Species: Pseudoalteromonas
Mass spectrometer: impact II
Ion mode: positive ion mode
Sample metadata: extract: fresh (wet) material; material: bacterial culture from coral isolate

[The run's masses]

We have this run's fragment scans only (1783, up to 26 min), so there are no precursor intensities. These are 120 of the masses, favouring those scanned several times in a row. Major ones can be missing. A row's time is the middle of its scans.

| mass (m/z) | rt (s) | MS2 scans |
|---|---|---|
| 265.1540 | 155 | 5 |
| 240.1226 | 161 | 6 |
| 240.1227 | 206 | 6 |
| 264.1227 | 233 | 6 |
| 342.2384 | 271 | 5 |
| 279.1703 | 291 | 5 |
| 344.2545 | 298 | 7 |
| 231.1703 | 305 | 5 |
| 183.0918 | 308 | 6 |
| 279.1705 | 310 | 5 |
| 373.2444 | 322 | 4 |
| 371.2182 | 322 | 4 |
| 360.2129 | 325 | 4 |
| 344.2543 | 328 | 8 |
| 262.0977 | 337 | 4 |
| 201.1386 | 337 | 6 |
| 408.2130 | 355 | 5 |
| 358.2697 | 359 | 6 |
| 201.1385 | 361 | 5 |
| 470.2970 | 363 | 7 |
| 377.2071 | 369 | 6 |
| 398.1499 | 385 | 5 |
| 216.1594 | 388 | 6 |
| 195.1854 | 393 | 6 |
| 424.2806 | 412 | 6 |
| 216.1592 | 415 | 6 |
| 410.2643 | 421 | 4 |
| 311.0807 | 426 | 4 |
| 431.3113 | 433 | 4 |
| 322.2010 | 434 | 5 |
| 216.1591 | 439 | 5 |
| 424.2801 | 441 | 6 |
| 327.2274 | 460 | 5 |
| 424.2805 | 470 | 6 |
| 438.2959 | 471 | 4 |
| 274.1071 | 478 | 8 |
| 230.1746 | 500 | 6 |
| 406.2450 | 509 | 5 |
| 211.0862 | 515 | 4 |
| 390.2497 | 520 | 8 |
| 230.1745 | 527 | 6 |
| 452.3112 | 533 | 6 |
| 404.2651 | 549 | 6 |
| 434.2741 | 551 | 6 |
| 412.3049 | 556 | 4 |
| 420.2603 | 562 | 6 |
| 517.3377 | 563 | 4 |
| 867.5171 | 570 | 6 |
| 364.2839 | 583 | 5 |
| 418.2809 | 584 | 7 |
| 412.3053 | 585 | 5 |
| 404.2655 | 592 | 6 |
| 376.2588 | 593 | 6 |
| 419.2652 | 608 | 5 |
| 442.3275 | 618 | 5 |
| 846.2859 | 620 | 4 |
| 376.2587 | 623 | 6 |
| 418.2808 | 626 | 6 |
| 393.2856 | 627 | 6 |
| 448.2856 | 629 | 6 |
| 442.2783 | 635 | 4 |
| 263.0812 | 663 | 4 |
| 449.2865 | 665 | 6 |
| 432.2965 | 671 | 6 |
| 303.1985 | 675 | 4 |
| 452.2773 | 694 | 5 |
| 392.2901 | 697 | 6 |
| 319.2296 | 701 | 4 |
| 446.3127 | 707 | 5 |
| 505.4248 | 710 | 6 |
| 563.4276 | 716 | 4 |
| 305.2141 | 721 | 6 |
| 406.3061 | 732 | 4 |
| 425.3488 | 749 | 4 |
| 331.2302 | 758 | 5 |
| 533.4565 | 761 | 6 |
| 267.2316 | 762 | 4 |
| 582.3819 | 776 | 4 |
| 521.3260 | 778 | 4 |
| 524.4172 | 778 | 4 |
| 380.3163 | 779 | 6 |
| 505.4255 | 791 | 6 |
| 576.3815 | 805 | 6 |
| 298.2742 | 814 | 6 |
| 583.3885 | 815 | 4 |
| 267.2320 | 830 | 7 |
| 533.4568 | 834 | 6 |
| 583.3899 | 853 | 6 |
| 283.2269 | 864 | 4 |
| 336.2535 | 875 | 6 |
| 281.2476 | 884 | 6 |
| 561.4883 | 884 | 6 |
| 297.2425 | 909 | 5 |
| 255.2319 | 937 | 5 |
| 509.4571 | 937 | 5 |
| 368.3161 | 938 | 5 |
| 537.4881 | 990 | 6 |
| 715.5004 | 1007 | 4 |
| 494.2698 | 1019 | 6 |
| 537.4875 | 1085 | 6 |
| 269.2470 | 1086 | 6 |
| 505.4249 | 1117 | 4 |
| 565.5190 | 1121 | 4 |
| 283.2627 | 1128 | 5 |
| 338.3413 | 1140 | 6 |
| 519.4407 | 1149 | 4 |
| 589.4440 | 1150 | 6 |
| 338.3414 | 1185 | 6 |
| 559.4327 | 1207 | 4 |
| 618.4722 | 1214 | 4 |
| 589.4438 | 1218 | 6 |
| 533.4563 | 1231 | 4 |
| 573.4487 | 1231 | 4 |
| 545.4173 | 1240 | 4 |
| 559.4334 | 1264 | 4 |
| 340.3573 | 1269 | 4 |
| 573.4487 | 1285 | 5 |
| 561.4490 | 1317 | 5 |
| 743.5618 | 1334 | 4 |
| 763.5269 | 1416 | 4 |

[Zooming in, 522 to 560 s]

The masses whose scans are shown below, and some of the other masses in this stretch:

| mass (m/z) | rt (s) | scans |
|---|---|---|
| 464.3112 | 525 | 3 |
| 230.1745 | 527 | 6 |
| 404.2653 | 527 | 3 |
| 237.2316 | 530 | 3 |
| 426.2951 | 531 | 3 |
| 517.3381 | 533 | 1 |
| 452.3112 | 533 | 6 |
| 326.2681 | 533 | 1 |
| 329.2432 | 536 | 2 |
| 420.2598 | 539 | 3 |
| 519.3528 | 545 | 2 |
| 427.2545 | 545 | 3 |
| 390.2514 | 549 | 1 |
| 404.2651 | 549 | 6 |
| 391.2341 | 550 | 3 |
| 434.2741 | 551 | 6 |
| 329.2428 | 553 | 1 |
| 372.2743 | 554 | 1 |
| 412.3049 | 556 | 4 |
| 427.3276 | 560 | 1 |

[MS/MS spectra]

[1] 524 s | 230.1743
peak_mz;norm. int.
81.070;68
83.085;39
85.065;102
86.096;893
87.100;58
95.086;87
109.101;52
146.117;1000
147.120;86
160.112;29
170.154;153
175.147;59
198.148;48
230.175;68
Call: Likely formula C12H23NO3 ([M+H]+, ion C12H24NO3+). Estimated probability 0.99.
Fragment ions: m/z 81.070 C6H9+; m/z 85.065 C5H9O+; m/z 86.096 C5H12N+; m/z 95.086 C7H11+; m/z 109.101 C8H13+; m/z 146.117 C7H16NO2+; m/z 170.154 C10H20NO+; m/z 198.148 C11H20NO2+; m/z 230.175 C12H24NO3+ precursor
Chance of each structure for C12H23NO3 [M+H]+: 0.10 methyl 4-methyl-2-(pentanoylamino)pentanoate, CCCCC(=O)NC(CC(C)C)C(=O)OC; 0.90 other

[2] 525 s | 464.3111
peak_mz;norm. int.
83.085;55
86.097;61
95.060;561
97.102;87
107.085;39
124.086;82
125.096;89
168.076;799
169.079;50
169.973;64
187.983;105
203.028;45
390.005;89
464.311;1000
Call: Candidate ion formulas, none certain: C25H42N3O5+, score 0.25. By mass alone: 168.076 C7H10N3O2+, 125.096 C8H13O+, 124.086 C6H10N3+, 97.102 C7H13+, 95.060 C5H7N2+, 86.097 C5H12N+, 83.085 C6H11+.

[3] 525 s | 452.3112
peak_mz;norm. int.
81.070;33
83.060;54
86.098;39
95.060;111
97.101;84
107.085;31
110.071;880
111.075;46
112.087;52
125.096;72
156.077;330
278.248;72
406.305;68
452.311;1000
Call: Likely formula C24H41N3O5 ([M+H]+, ion C24H42N3O5+). Estimated probability 0.90. Class: Carboxylic acids and derivatives.
Fragment ions: m/z 83.060 C4H7N2+; m/z 95.060 C5H7N2+; m/z 97.101 C7H13+; m/z 110.071 C5H8N3+; m/z 112.087 C5H10N3+; m/z 125.096 C8H13O+; m/z 156.077 C6H10N3O2+; m/z 278.248 C18H32NO+; m/z 406.305 C23H40N3O3+; m/z 452.311 C24H42N3O5+ precursor
Chance of each structure for C24H41N3O5 [M+H]+: 0.09 O=C(O)CCCCCCCCCCCCCCCCC(=O)NC(Cc1cnc[nH]1)C(=O)O (in silico); 0.05 O=C(CCCCCCCC1OC1CCCCCCCCO)NC(Cc1cnc[nH]1)C(=O)O (in silico); 0.86 other

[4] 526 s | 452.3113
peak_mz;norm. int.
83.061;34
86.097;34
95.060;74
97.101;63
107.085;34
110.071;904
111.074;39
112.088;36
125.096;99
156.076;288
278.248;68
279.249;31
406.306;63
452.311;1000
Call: Likely formula C24H41N3O5 ([M+H]+, ion C24H42N3O5+). Estimated probability 0.89.
Fragment ions: m/z 95.060 C5H7N2+; m/z 97.101 C7H13+; m/z 110.071 C5H8N3+; m/z 112.088 C5H10N3+; m/z 125.096 C8H13O+; m/z 156.076 C6H10N3O2+; m/z 278.248 C18H32NO+; m/z 406.306 C23H40N3O3+; m/z 452.311 C24H42N3O5+ precursor
Chance of each structure for C24H41N3O5 [M+H]+: 0.09 O=C(O)CCCCCCCCCCCCCCCCC(=O)NC(Cc1cnc[nH]1)C(=O)O (in silico); 0.05 O=C(CCCCCCCC1OC1CCCCCCCCO)NC(Cc1cnc[nH]1)C(=O)O (in silico); 0.86 other

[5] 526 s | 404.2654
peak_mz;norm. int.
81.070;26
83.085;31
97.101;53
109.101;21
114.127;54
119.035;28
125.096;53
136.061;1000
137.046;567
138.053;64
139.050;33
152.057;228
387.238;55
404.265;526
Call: Likely formula C21H33N5O3 ([M+H]+, ion C21H34N5O3+). Estimated probability 0.97.
Fragment ions: m/z 97.101 C7H13+; m/z 114.127 C7H16N+; m/z 125.096 C8H13O+; m/z 136.061 C5H6N5+; m/z 137.046 C5H5N4O+; m/z 152.057 C5H6N5O+; m/z 387.238 C21H31N4O3+; m/z 404.265 C21H34N5O3+ precursor
Chance of each structure for C21H33N5O3 [M+H]+: 0.20 O=C(O)CCCCCCCCCCCCCCC(=O)Nc1ncnc2nc[nH]c12 (in silico); 0.80 other

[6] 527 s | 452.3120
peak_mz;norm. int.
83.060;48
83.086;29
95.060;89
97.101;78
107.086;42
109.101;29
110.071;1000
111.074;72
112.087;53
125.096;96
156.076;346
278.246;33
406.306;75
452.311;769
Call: Likely formula C24H41N3O5 ([M+H]+, ion C24H42N3O5+). Estimated probability 0.90.
Fragment ions: m/z 83.060 C4H7N2+; m/z 95.060 C5H7N2+; m/z 97.101 C7H13+; m/z 107.086 C8H11+; m/z 110.071 C5H8N3+; m/z 112.087 C5H10N3+; m/z 125.096 C8H13O+; m/z 156.076 C6H10N3O2+; m/z 406.306 C23H40N3O3+; m/z 452.311 C24H42N3O5+ precursor
Chance of each structure for C24H41N3O5 [M+H]+: 0.09 O=C(O)CCCCCCCCCCCCCCCCC(=O)NC(Cc1cnc[nH]1)C(=O)O (in silico); 0.05 O=C(CCCCCCCC1OC1CCCCCCCCO)NC(Cc1cnc[nH]1)C(=O)O (in silico); 0.86 other

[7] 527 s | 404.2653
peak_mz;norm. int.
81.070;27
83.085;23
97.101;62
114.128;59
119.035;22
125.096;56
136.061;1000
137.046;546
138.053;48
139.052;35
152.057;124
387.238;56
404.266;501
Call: Likely formula C21H33N5O3 ([M+H]+, ion C21H34N5O3+). Estimated probability 0.97. Class: Imidazopyrimidines.
Fragment ions: m/z 97.101 C7H13+; m/z 114.128 C7H16N+; m/z 125.096 C8H13O+; m/z 136.061 C5H6N5+; m/z 137.046 C5H5N4O+; m/z 152.057 C5H6N5O+; m/z 387.238 C21H31N4O3+; m/z 404.266 C21H34N5O3+ precursor
Chance of each structure for C21H33N5O3 [M+H]+: 0.20 O=C(O)CCCCCCCCCCCCCCC(=O)Nc1ncnc2nc[nH]c12 (in silico); 0.80 other

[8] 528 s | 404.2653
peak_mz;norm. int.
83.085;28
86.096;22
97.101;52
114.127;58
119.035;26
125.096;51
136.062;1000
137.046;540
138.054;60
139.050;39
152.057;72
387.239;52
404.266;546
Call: Likely formula C21H33N5O3 ([M+H]+, ion C21H34N5O3+). Estimated probability 0.97.
Fragment ions: m/z 97.101 C7H13+; m/z 114.127 C7H16N+; m/z 125.096 C8H13O+; m/z 136.062 C5H6N5+; m/z 137.046 C5H5N4O+; m/z 152.057 C5H6N5O+; m/z 387.239 C21H31N4O3+; m/z 404.266 C21H34N5O3+ precursor
Chance of each structure for C21H33N5O3 [M+H]+: 0.20 O=C(O)CCCCCCCCCCCCCCC(=O)Nc1ncnc2nc[nH]c12 (in silico); 0.80 other

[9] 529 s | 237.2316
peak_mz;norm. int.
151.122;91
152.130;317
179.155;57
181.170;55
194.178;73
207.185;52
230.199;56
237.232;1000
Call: Likely formula C15H28N2 ([M+H]+, ion C15H29N2+). Estimated probability 0.88.
Fragment ions: m/z 151.122 C9H15N2+; m/z 179.155 C11H19N2+; m/z 181.170 C11H21N2+; m/z 207.185 C13H23N2+; m/z 237.232 C15H29N2+ precursor
Chance of each structure for C15H28N2 [M+H]+: 0.16 CC(C)Cc1nc(CC(C)C)c(CC(C)C)[nH]1 (in silico); 0.84 other

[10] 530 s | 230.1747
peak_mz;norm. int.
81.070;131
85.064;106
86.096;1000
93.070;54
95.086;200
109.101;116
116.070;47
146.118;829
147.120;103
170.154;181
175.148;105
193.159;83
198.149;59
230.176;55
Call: Likely formula C12H23NO3 ([M+H]+, ion C12H24NO3+). Estimated probability 0.96.
Fragment ions: m/z 81.070 C6H9+; m/z 85.064 C5H9O+; m/z 86.096 C5H12N+; m/z 93.070 C7H9+; m/z 95.086 C7H11+; m/z 109.101 C8H13+; m/z 116.070 C5H10NO2+; m/z 146.118 C7H16NO2+; m/z 170.154 C10H20NO+; m/z 198.149 C11H20NO2+; m/z 230.176 C12H24NO3+ precursor

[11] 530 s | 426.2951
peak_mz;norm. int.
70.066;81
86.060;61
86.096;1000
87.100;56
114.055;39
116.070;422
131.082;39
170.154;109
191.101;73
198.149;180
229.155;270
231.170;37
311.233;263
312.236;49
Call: Likely formula C22H39N3O5 ([M+H]+, ion C22H40N3O5+). Estimated probability 0.98.
Fragment ions: m/z 70.066 C4H8N+; m/z 86.060 C4H8NO+; m/z 86.096 C5H12N+; m/z 116.070 C5H10NO2+; m/z 170.154 C10H20NO+; m/z 198.149 C11H20NO2+; m/z 229.155 C11H21N2O3+; m/z 311.233 C17H31N2O3+

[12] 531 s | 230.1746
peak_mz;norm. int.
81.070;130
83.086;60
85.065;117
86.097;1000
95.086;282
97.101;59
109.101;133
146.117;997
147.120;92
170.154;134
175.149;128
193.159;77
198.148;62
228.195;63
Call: Likely formula C12H23NO3 ([M+H]+, ion C12H24NO3+). Estimated probability 0.96.
Fragment ions: m/z 81.070 C6H9+; m/z 83.086 C6H11+; m/z 85.065 C5H9O+; m/z 86.097 C5H12N+; m/z 95.086 C7H11+; m/z 97.101 C7H13+; m/z 109.101 C8H13+; m/z 146.117 C7H16NO2+; m/z 170.154 C10H20NO+; m/z 198.148 C11H20NO2+

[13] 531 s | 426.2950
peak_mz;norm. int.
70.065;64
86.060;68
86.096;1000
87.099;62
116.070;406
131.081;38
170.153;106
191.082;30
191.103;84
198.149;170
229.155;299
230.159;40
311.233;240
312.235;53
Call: Likely formula C22H39N3O5 ([M+H]+, ion C22H40N3O5+). Estimated probability 0.98.
Fragment ions: m/z 70.065 C4H8N+; m/z 86.060 C4H8NO+; m/z 86.096 C5H12N+; m/z 116.070 C5H10NO2+; m/z 170.153 C10H20NO+; m/z 191.103 C7H15N2O4+; m/z 198.149 C11H20NO2+; m/z 229.155 C11H21N2O3+; m/z 311.233 C17H31N2O3+

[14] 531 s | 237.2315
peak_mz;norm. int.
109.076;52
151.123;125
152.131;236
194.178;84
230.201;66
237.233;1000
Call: Likely formula C15H28N2 ([M+H]+, ion C15H29N2+). Estimated probability 0.89.
Fragment ions: m/z 109.076 C6H9N2+; m/z 151.123 C9H15N2+; m/z 237.233 C15H29N2+ precursor
Chance of each structure for C15H28N2 [M+H]+: 0.16 CC(C)Cc1nc(CC(C)C)c(CC(C)C)[nH]1 (in silico); 0.84 other

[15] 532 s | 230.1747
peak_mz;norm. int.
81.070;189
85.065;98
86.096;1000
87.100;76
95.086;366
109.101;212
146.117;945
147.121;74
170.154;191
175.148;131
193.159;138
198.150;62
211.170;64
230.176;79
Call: Likely formula C12H23NO3 ([M+H]+, ion C12H24NO3+). Estimated probability 0.95.
Fragment ions: m/z 81.070 C6H9+; m/z 85.065 C5H9O+; m/z 86.096 C5H12N+; m/z 95.086 C7H11+; m/z 109.101 C8H13+; m/z 146.117 C7H16NO2+; m/z 170.154 C10H20NO+; m/z 198.150 C11H20NO2+; m/z 230.176 C12H24NO3+ precursor

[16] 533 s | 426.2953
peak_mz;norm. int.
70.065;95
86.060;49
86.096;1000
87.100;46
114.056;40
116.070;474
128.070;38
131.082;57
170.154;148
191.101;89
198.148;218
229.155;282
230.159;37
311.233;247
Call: Likely formula C22H39N3O5 ([M+H]+, ion C22H40N3O5+). Estimated probability 0.97. Class: Carboxylic acids and derivatives.
Fragment ions: m/z 70.065 C4H8N+; m/z 86.060 C4H8NO+; m/z 86.096 C5H12N+; m/z 114.056 C5H8NO2+; m/z 116.070 C5H10NO2+; m/z 131.082 C5H11N2O2+; m/z 170.154 C10H20NO+; m/z 198.148 C11H20NO2+; m/z 229.155 C11H21N2O3+; m/z 311.233 C17H31N2O3+

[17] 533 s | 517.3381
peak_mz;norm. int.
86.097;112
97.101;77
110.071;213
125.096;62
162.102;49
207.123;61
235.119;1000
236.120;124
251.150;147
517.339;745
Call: Candidate ion formulas, none certain: C28H45N4O5+, score 0.22. By mass alone: 125.096 C8H13O+, 110.071 C5H8N3+, 97.101 C7H13+, 86.097 C5H12N+.

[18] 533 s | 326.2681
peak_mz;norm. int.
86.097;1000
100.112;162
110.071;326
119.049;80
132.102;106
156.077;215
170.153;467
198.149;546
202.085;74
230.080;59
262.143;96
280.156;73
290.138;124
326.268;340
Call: Ion formula C19H36NO3+; adduct and structure open. Estimated probability 0.97.
Fragment ions: m/z 86.097 C5H12N+; m/z 100.112 C6H14N+; m/z 119.049 C8H7O+; m/z 132.102 C6H14NO2+; m/z 170.153 C10H20NO+; m/z 198.149 C11H20NO2+; m/z 326.268 C19H36NO3+ precursor

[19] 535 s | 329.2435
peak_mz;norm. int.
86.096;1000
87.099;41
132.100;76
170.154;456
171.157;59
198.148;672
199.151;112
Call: Likely formula C17H32N2O4 ([M+H]+, ion C17H33N2O4+). Estimated probability 1.00. Class: Carboxylic acids and derivatives.
Fragment ions: m/z 86.096 C5H12N+; m/z 170.154 C10H20NO+; m/z 198.148 C11H20NO2+

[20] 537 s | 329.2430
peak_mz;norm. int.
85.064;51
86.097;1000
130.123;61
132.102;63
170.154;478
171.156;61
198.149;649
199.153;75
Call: Likely formula C17H32N2O4 ([M+H]+, ion C17H33N2O4+). Estimated probability 0.99.
Fragment ions: m/z 85.064 C5H9O+; m/z 86.097 C5H12N+; m/z 130.123 C7H16NO+; m/z 132.102 C6H14NO2+; m/z 170.154 C10H20NO+; m/z 198.149 C11H20NO2+

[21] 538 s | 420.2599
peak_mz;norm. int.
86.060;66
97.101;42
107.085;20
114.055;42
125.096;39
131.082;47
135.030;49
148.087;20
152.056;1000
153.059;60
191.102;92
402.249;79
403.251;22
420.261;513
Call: Likely formula C21H33N5O4 ([M+H]+, ion C21H34N5O4+). Estimated probability 0.89.
Fragment ions: m/z 86.060 C4H8NO+; m/z 97.101 C7H13+; m/z 114.055 C5H8NO2+; m/z 131.082 C5H11N2O2+; m/z 135.030 C5H3N4O+; m/z 152.056 C5H6N5O+; m/z 191.102 C7H15N2O4+; m/z 402.249 C21H32N5O3+; m/z 420.261 C21H34N5O4+ precursor
Chance of each structure for C21H33N5O4 [M+H]+: 0.23 O=C(O)CCCCCCCCCCCCCCC(=O)Nc1nc2[nH]cnc2c(=O)[nH]1 (in silico); 0.77 other

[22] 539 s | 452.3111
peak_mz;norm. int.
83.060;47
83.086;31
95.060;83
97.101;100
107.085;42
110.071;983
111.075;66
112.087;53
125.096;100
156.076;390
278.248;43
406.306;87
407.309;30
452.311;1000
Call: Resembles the [M+H]+ spectrum of FA 18:2 amide of histidine (m/z 418.3064); the precursor differs by +H2O2. 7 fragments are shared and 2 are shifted. Ion C24H42N3O5+, neutral C24H41N3O5. Most simply two hydroxyls across a double bond, position undetermined. The scaffold is a hypothesis.
Fragment ions: m/z 83.060 C4H7N2+; m/z 95.060 C5H7N2+; m/z 110.071 C5H8N3+; m/z 112.087 C5H10N3+; m/z 156.076 C6H10N3O2+; m/z 406.306 C23H40N3O3+; m/z 452.311 C24H42N3O5+ precursor

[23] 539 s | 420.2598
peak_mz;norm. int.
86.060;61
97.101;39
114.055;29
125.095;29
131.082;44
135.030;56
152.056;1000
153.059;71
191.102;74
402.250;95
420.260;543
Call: Likely formula C21H33N5O4 ([M+H]+, ion C21H34N5O4+). Estimated probability 0.90.
Fragment ions: m/z 86.060 C4H8NO+; m/z 131.082 C5H11N2O2+; m/z 135.030 C5H3N4O+; m/z 152.056 C5H6N5O+; m/z 191.102 C7H15N2O4+; m/z 402.250 C21H32N5O3+; m/z 420.260 C21H34N5O4+ precursor
Chance of each structure for C21H33N5O4 [M+H]+: 0.23 O=C(O)CCCCCCCCCCCCCCC(=O)Nc1nc2[nH]cnc2c(=O)[nH]1 (in silico); 0.77 other

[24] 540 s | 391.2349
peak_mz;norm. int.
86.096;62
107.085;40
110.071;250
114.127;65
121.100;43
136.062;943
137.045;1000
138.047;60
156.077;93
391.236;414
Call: By mass alone: 136.062 C5H6N5+, 110.071 C5H8N3+, 86.096 C5H12N+.

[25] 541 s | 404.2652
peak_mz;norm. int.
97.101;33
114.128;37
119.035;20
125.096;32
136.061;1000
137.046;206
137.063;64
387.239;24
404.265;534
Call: Likely formula C21H33N5O3 ([M+H]+, ion C21H34N5O3+). Estimated probability 0.99.
Fragment ions: m/z 136.061 C5H6N5+; m/z 137.046 C5H5N4O+; m/z 404.265 C21H34N5O3+ precursor
Chance of each structure for C21H33N5O3 [M+H]+: 0.20 O=C(O)CCCCCCCCCCCCCCC(=O)Nc1ncnc2nc[nH]c12 (in silico); 0.80 other

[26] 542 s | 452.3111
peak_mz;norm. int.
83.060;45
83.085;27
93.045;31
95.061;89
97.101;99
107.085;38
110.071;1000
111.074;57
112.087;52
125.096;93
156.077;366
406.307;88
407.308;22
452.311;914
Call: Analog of FA 18:2 amide of histidine; mass difference +34.0055, +H2O2. (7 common, 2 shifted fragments) That gives C24H41N3O5 ([M+H]+). Most simply two hydroxyls across a double bond, position undetermined. Treat the relationship as a lead only.
Fragment ions: m/z 83.060 C4H7N2+; m/z 93.045 C5H5N2+; m/z 95.061 C5H7N2+; m/z 110.071 C5H8N3+; m/z 112.087 C5H10N3+; m/z 156.077 C6H10N3O2+; m/z 406.307 C23H40N3O3+; m/z 452.311 C24H42N3O5+ precursor

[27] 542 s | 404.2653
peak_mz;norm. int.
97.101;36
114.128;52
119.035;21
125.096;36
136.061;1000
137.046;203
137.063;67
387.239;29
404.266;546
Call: Likely formula C21H33N5O3 ([M+H]+, ion C21H34N5O3+). Estimated probability 0.99.
Fragment ions: m/z 114.128 C7H16N+; m/z 136.061 C5H6N5+; m/z 137.046 C5H5N4O+; m/z 404.266 C21H34N5O3+ precursor
Chance of each structure for C21H33N5O3 [M+H]+: 0.20 O=C(O)CCCCCCCCCCCCCCC(=O)Nc1ncnc2nc[nH]c12 (in silico); 0.80 other

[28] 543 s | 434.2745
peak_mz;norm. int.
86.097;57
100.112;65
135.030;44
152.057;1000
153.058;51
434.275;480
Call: Likely formula C22H35N5O4 ([M+H]+, ion C22H36N5O4+). Estimated probability 0.88.
Fragment ions: m/z 86.097 C5H12N+; m/z 100.112 C6H14N+; m/z 135.030 C5H3N4O+; m/z 152.057 C5H6N5O+; m/z 434.275 C22H36N5O4+ precursor
Chance of each structure for C22H35N5O4 [M+H]+: 0.20 O=C(O)CCCCCCCCCCCCCCCC(=O)Nc1nc2[nH]cnc2c(=O)[nH]1 (in silico); 0.80 other

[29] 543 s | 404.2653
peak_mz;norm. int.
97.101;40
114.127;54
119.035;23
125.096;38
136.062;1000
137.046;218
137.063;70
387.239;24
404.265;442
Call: Likely formula C21H33N5O3 ([M+H]+, ion C21H34N5O3+). Estimated probability 0.99. Class: Imidazopyrimidines.
Fragment ions: m/z 114.127 C7H16N+; m/z 136.062 C5H6N5+; m/z 137.046 C5H5N4O+; m/z 404.265 C21H34N5O3+ precursor
Chance of each structure for C21H33N5O3 [M+H]+: 0.20 O=C(O)CCCCCCCCCCCCCCC(=O)Nc1ncnc2nc[nH]c12 (in silico); 0.80 other

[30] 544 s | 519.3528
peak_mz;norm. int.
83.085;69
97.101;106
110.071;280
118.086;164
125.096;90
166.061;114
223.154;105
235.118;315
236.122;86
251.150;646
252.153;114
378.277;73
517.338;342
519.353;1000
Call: By mass alone: 118.086 C5H12NO2+, 110.071 C5H8N3+, 97.101 C7H13+, 83.085 C6H11+.

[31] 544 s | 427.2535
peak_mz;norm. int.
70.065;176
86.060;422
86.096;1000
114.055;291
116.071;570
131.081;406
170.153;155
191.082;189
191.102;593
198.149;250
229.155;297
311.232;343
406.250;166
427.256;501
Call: By mass alone: 131.081 C5H11N2O2+, 116.071 C5H10NO2+, 114.055 C5H8NO2+, 86.096 C5H12N+, 86.060 C4H8NO+, 70.065 C4H8N+.

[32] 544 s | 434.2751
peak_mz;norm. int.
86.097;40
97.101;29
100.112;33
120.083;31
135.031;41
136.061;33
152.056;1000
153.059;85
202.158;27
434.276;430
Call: Likely formula C22H35N5O4 ([M+H]+, ion C22H36N5O4+). Estimated probability 0.87.
Fragment ions: m/z 86.097 C5H12N+; m/z 135.031 C5H3N4O+; m/z 152.056 C5H6N5O+; m/z 434.276 C22H36N5O4+ precursor
Chance of each structure for C22H35N5O4 [M+H]+: 0.20 O=C(O)CCCCCCCCCCCCCCCC(=O)Nc1nc2[nH]cnc2c(=O)[nH]1 (in silico); 0.80 other

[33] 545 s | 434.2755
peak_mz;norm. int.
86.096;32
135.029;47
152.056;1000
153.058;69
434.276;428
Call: Likely formula C22H35N5O4 ([M+H]+, ion C22H36N5O4+). Estimated probability 0.88.
Fragment ions: m/z 152.056 C5H6N5O+; m/z 434.276 C22H36N5O4+ precursor
Chance of each structure for C22H35N5O4 [M+H]+: 0.20 O=C(O)CCCCCCCCCCCCCCCC(=O)Nc1nc2[nH]cnc2c(=O)[nH]1 (in silico); 0.80 other

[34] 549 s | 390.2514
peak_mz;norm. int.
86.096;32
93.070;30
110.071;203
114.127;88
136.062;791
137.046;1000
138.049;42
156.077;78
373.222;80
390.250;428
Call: Candidate ion formulas, none certain: C20H32N5O3+, score 0.51. If right, neutral C20H31N5O3, [M+H]+. Assuming C20H32N5O3+: fragments: 373.222 C20H29N4O3+, 156.077 C6H10N3O2+, 137.046 C5H5N4O+, 136.062 C5H6N5+, 114.127 C7H16N+, 110.071 C5H8N3+.

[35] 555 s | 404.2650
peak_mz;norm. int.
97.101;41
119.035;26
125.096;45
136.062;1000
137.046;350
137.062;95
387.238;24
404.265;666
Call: Likely formula C21H33N5O3 ([M+H]+, ion C21H34N5O3+). Estimated probability 0.99.
Fragment ions: m/z 97.101 C7H13+; m/z 125.096 C8H13O+; m/z 136.062 C5H6N5+; m/z 137.046 C5H5N4O+; m/z 404.265 C21H34N5O3+ precursor
Chance of each structure for C21H33N5O3 [M+H]+: 0.20 O=C(O)CCCCCCCCCCCCCCC(=O)Nc1ncnc2nc[nH]c12 (in silico); 0.80 other

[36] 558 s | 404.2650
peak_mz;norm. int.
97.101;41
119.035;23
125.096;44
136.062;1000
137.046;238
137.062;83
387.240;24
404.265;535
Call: Likely formula C21H33N5O3 ([M+H]+, ion C21H34N5O3+). Estimated probability 0.99. Class: Imidazopyrimidines.
Fragment ions: m/z 97.101 C7H13+; m/z 125.096 C8H13O+; m/z 136.062 C5H6N5+; m/z 137.046 C5H5N4O+; m/z 404.265 C21H34N5O3+ precursor
Chance of each structure for C21H33N5O3 [M+H]+: 0.20 O=C(O)CCCCCCCCCCCCCCC(=O)Nc1ncnc2nc[nH]c12 (in silico); 0.80 other

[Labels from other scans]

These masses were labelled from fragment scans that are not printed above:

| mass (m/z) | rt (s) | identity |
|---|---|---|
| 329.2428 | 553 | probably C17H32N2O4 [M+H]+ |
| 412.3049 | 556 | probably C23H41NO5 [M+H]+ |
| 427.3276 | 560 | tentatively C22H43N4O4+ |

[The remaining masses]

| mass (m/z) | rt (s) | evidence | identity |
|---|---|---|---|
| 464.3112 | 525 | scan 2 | unassigned |
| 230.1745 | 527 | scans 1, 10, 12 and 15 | probably C12H23NO3 [M+H]+ |
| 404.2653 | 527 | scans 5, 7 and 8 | probably C21H33N5O3 [M+H]+ |
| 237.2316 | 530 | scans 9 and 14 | probably C15H28N2 [M+H]+ |
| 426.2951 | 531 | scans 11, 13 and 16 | probably C22H39N3O5 [M+H]+ |
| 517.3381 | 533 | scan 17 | unassigned |
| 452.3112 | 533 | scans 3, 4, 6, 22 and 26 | probably C24H41N3O5 [M+H]+ |
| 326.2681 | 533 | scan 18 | C19H36NO3+ |
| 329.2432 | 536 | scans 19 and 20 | probably C17H32N2O4 [M+H]+ |
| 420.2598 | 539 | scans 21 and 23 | probably C21H33N5O4 [M+H]+ |
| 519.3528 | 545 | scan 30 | unassigned |
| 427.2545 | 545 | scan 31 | unassigned |
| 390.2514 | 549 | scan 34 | unassigned |
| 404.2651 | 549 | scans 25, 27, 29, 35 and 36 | probably C21H33N5O3 [M+H]+ |
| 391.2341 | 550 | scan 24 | unassigned |
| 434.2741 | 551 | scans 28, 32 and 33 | probably C22H35N5O4 [M+H]+ |
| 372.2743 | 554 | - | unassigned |